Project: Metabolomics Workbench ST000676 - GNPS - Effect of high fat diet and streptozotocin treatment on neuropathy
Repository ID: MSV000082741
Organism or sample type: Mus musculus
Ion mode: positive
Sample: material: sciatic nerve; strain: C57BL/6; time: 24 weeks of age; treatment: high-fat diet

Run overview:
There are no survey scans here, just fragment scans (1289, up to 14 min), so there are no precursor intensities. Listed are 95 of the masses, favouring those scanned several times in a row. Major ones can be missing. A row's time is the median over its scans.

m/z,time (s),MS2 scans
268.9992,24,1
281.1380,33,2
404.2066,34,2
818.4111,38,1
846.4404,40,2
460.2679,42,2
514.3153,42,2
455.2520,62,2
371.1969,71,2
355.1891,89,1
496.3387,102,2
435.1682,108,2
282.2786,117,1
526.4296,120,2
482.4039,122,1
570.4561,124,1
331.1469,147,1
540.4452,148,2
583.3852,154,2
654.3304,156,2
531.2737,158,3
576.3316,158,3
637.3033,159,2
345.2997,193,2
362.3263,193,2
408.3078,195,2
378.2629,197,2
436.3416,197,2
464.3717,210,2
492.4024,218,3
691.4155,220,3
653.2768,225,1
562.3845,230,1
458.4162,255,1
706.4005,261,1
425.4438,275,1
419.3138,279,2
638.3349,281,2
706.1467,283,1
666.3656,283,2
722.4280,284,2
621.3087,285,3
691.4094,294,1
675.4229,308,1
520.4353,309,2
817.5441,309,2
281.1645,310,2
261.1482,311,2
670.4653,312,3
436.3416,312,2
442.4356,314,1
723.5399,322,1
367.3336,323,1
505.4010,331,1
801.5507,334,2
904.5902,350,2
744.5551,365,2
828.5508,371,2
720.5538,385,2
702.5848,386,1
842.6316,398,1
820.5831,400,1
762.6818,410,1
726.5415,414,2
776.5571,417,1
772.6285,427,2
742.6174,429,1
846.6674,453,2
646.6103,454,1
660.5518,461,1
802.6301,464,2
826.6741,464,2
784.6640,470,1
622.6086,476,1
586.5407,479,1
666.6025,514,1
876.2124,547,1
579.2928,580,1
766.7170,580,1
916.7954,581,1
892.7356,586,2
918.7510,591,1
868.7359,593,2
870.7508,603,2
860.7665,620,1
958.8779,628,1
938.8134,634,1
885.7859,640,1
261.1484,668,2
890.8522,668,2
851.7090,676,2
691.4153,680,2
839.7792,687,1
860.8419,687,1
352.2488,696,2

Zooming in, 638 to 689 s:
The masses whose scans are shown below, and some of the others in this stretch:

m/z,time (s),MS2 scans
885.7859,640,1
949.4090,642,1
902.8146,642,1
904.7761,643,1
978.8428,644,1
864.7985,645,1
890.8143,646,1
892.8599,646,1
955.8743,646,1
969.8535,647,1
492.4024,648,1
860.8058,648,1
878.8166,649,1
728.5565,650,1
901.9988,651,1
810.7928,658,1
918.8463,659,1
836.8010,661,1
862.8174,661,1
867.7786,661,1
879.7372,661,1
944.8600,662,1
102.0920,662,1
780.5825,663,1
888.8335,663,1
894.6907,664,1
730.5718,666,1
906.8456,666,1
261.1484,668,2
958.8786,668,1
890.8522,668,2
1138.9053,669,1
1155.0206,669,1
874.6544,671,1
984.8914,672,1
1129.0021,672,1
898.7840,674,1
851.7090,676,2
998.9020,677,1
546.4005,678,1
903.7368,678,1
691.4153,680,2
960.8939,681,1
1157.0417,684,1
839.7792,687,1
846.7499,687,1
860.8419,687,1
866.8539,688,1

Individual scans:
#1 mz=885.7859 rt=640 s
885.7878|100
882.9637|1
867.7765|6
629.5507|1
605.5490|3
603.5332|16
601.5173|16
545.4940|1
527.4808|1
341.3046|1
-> Best ion formula, uncertain: C57H105O6+.
Annotated peaks: m/z 885.7878 precursor; m/z 867.7765 C57H103O5+ (loss of H2O); m/z 629.5507 C41H73O4+; m/z 605.5490 C39H73O4+; m/z 603.5332 C39H71O4+; m/z 601.5173 C39H69O4+; m/z 545.4940 C36H65O3+; m/z 527.4808 C36H63O2+; m/z 341.3046 C21H41O3+

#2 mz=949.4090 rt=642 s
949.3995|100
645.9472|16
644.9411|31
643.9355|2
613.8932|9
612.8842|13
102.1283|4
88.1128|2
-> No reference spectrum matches. No formula scored well. By mass alone: 102.1283 C6H16N+, 88.1128 C5H14N+.

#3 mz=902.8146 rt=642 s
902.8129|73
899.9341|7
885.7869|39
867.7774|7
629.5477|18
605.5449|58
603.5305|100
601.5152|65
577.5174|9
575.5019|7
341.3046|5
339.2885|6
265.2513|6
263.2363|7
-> triacylglycerol; TG 54:3; C57H104O6; [M+NH4]+.
Annotated peaks: m/z 902.8129 precursor; m/z 885.7869 C57H105O6+ (loss of NH3); m/z 867.7774 C57H103O5+ (loss of H2O + NH3); m/z 629.5477 C41H73O4+; m/z 603.5305 C39H71O4+; m/z 601.5152 C39H69O4+; m/z 577.5174 C37H69O4+; m/z 575.5019 C37H67O4+; m/z 341.3046 C21H41O3+; m/z 339.2885 C21H39O3+; m/z 265.2513 C18H33O+; m/z 263.2363 C18H31O+

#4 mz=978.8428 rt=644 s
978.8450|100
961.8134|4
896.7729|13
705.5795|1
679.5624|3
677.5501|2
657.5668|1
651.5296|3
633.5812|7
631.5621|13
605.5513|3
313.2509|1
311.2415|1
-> The ion is C63H112NO6+. (p = 0.96).
Annotated peaks: m/z 978.8450 precursor; m/z 896.7729 C57H102NO6+ (loss of C6H10); m/z 705.5795 C47H77O4+; m/z 679.5624 C45H75O4+; m/z 677.5501 C45H73O4+; m/z 633.5812 C41H77O4+; m/z 631.5621 C41H75O4+; m/z 605.5513 C39H73O4+; m/z 313.2509 C22H33O+

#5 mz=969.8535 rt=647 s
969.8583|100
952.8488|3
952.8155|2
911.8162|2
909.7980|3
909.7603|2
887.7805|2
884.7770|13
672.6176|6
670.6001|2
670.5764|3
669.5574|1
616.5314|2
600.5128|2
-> Best ion formula, uncertain: C61H113N2O6+. Another ion of the same compound would help confirm this. (p = 0.86).
Annotated peaks: m/z 969.8583 precursor; m/z 911.8162 C58H107N2O5+ (loss of C3H6O); m/z 909.7980 C58H105N2O5+ (loss of C3H8O); m/z 672.6176 C43H80N2O3+•; m/z 670.5764 C43H76NO4+; m/z 669.5574 C42H73N2O4+; m/z 616.5314 C39H70NO4+; m/z 600.5128 C39H68O4+•

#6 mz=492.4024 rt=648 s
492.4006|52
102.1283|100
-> Best ion formula, uncertain: C30H54NO4+. (p = 0.74).
Annotated peaks: m/z 492.4006 precursor; m/z 102.1283 C6H16N+

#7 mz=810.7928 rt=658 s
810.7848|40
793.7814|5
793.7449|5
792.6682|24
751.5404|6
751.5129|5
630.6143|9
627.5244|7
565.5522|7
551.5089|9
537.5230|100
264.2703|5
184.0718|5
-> Ion C51H104NO5+, likely [M+NH4]+ of C51H100O5; structure open. (p = 0.93).
Annotated peaks: m/z 810.7848 precursor; m/z 565.5522 C37H73O3+; m/z 537.5230 C35H69O3+

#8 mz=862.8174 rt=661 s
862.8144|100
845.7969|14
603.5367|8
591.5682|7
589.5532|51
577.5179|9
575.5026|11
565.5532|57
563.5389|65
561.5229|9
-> C55H104O5, [M+NH4]+: TG O-52:2 or an isomer (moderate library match).
Annotated peaks: m/z 862.8144 precursor; m/z 845.7969 C55H105O5+ (loss of NH3); m/z 591.5682 C39H75O3+; m/z 589.5532 C39H73O3+; m/z 577.5179 C37H69O4+; m/z 563.5389 C37H71O3+; m/z 561.5229 C37H69O3+

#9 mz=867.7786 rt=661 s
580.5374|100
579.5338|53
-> Elutes with scan 8, and the two masses fit one molecule, C55H104O5, as [M+NH4]+ there and [M+Na]+ here. That would make the ion C55H104NaO5+.

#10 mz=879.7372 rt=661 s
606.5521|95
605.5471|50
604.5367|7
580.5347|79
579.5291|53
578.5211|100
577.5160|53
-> Best ion formula, uncertain: C55H100NaO6+. The call may need more than this one scan. (p = 0.66).
Annotated peaks: m/z 579.5291 C35H72NaO4+

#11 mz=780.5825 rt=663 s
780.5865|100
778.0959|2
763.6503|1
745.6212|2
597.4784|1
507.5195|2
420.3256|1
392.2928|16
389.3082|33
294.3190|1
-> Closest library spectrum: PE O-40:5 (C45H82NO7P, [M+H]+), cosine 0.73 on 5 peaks; too weak to name it. No formula scored well.

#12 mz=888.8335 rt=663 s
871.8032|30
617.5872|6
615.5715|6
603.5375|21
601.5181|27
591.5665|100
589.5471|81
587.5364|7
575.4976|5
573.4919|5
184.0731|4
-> Best ion formula, uncertain: C57H110NO5+. Another ion of the same compound would help confirm this.

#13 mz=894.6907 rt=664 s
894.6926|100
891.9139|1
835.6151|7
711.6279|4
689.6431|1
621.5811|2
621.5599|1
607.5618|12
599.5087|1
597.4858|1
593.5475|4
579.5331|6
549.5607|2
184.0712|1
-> Likely the lipid PC 42:1 (C50H98NO8P, [M+Na]+). (p = 0.73).
Annotated peaks: m/z 894.6926 precursor; m/z 835.6151 C47H89NaO8P+ (loss of C3H9N); m/z 549.5607 C37H73O2+

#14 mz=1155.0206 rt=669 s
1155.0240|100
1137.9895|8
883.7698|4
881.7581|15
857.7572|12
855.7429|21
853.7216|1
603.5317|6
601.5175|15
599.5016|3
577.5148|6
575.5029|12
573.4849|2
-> Ion C73H136NO8+, likely [M+NH4]+ of C73H132O8; structure open. (p = 0.99).
Structure candidates for C73H132O8 [M+NH4]+, most likely first: CCCCCC=CCC=CCCCCCCCC(=O)OCC(COC(=O)CCCCCCCC=CCC=CCCCCC)OC(=O)CCCCCCCC(CCCCCCCCC)OC(=O)CCCCCCCCCCCCCCC: 22%; CCCCCC=CCC=CCCCCCCCC(=O)OCC(COC(=O)CCCCCCCC=CCC=CCCCCC)OC(=O)CCCCCC(CCCCCCCCCCC)OC(=O)CCCCCCCCCCCCCCC: 18%; CCCCCC=CCC=CCCCCCCCC(=O)OCC(COC(=O)CCCCCCCC=CCC=CCCCCC)OC(=O)CCCC(CCCCCCCCCCCCC)OC(=O)CCCCCCCCCCCCCCC: 13%; other: 47%
Annotated peaks: m/z 1155.0240 precursor; m/z 883.7698 C57H103O6+; m/z 881.7581 C57H101O6+; m/z 857.7572 C55H101O6+; m/z 855.7429 C55H99O6+; m/z 853.7216 C55H97O6+

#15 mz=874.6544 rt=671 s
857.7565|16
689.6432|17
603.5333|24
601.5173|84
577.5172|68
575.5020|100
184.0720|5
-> Best ion formula, uncertain: C48H93NO10P+. (p = 0.69).
Annotated peaks: m/z 689.6432 C45H85O4+; m/z 603.5333 C39H71O4+; m/z 601.5173 C39H69O4+; m/z 577.5172 C37H69O4+; m/z 575.5020 C37H67O4+; m/z 184.0720 C5H15NO4P+

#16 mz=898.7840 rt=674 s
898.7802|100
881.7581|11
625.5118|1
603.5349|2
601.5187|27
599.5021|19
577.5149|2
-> [M+NH4]+ of TG 54:5, C57H100O6 (rule-based lipid annotation).
Annotated peaks: m/z 898.7802 precursor; m/z 881.7581 C57H101O6+ (loss of NH3); m/z 603.5349 C39H71O4+; m/z 601.5187 C39H69O4+; m/z 599.5021 C39H67O4+; m/z 577.5149 C37H69O4+

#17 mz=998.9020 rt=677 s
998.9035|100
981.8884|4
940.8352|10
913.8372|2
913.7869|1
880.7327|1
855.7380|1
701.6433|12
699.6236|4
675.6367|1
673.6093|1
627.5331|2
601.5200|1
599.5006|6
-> The ion is C64H120NO6+. (p = 0.99).
Annotated peaks: m/z 998.9035 precursor; m/z 981.8884 C64H117O6+ (loss of NH3); m/z 940.8352 C60H110NO6+ (loss of C4H10); m/z 913.8372 C63H109O3+; m/z 855.7380 C55H99O6+; m/z 701.6433 C46H85O4+; m/z 699.6236 C46H83O4+; m/z 673.6093 C44H81O4+; m/z 627.5331 C41H71O4+; m/z 601.5200 C39H69O4+; m/z 599.5006 C39H67O4+

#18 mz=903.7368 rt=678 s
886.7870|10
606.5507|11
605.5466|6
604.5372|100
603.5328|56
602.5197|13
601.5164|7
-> Appears at about the same time as scan 16, and together they fit one molecule, C57H100O6, as [M+NH4]+ there and [M+Na]+ here. The ion is then C57H100NaO6+.

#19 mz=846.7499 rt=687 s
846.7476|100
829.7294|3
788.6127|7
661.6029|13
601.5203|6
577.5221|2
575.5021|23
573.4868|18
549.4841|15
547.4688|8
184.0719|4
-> The ion is C53H100NO6+. (p = 0.99).
Annotated peaks: m/z 846.7476 precursor; m/z 829.7294 C53H97O6+ (loss of NH3); m/z 661.6029 C42H79NO4+•; m/z 601.5203 C39H69O4+; m/z 575.5021 C37H67O4+; m/z 573.4868 C37H65O4+; m/z 549.4841 C35H65O4+; m/z 547.4688 C35H63O4+

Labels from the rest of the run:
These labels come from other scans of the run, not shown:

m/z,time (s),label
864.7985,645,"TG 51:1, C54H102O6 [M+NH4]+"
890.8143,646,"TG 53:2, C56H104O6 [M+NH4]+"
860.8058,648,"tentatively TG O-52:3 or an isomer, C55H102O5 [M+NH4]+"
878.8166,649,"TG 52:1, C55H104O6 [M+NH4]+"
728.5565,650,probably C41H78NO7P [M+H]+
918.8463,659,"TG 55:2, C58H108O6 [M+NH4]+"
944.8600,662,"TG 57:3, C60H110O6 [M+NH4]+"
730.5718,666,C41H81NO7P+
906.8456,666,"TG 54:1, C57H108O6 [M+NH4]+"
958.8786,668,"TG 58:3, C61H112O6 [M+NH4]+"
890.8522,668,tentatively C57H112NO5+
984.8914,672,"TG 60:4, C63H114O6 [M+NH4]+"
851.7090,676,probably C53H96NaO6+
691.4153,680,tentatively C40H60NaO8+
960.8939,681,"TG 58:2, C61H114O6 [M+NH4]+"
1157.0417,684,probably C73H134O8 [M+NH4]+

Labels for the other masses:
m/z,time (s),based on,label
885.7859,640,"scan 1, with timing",probably [M+H]+ of the molecule that gives 902.8146 (TG 54:3)
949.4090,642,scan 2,unknown
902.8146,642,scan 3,"TG 54:3, C57H104O6 [M+NH4]+"
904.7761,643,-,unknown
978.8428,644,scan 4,C63H112NO6+
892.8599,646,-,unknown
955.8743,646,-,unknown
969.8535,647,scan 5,tentatively C61H113N2O6+
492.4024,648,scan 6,tentatively C30H54NO4+
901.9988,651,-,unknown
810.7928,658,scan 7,probably C51H100O5 [M+NH4]+
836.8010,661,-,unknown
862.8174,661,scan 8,"tentatively TG O-52:2 or an isomer, C55H104O5 [M+NH4]+"
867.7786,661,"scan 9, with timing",probably [M+Na]+ of the molecule that gives 862.8174 (tentatively TG O-52:2 or an isomer)
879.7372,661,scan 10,tentatively C55H100NaO6+
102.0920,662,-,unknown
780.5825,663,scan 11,unknown
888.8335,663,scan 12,tentatively C57H110NO5+
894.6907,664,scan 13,"likely PC 42:1, C50H98NO8P [M+Na]+"
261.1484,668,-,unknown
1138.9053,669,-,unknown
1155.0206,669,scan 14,probably C73H132O8 [M+NH4]+
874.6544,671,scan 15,tentatively C48H93NO10P+
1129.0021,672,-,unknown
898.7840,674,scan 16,"TG 54:5, C57H100O6 [M+NH4]+"
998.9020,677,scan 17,C64H120NO6+
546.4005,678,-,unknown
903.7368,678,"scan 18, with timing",probably [M+Na]+ of the molecule that gives 898.7840 (TG 54:5)
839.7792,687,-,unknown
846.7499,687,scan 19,C53H100NO6+
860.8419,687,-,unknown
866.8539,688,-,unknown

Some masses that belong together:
- At 642 s, 2 masses probably come from one molecule, TG 54:3 (C57H104O6): 902.8146 [M+NH4]+ and 885.7859 [M+H]+.
- At 661 s, 2 masses probably come from one molecule, tentatively TG O-52:2 or an isomer (C55H104O5): 862.8174 [M+NH4]+ and 867.7786 [M+Na]+.
- At 674 s, 2 masses probably come from one molecule, TG 54:5 (C57H100O6): 898.7840 [M+NH4]+ and 903.7368 [M+Na]+.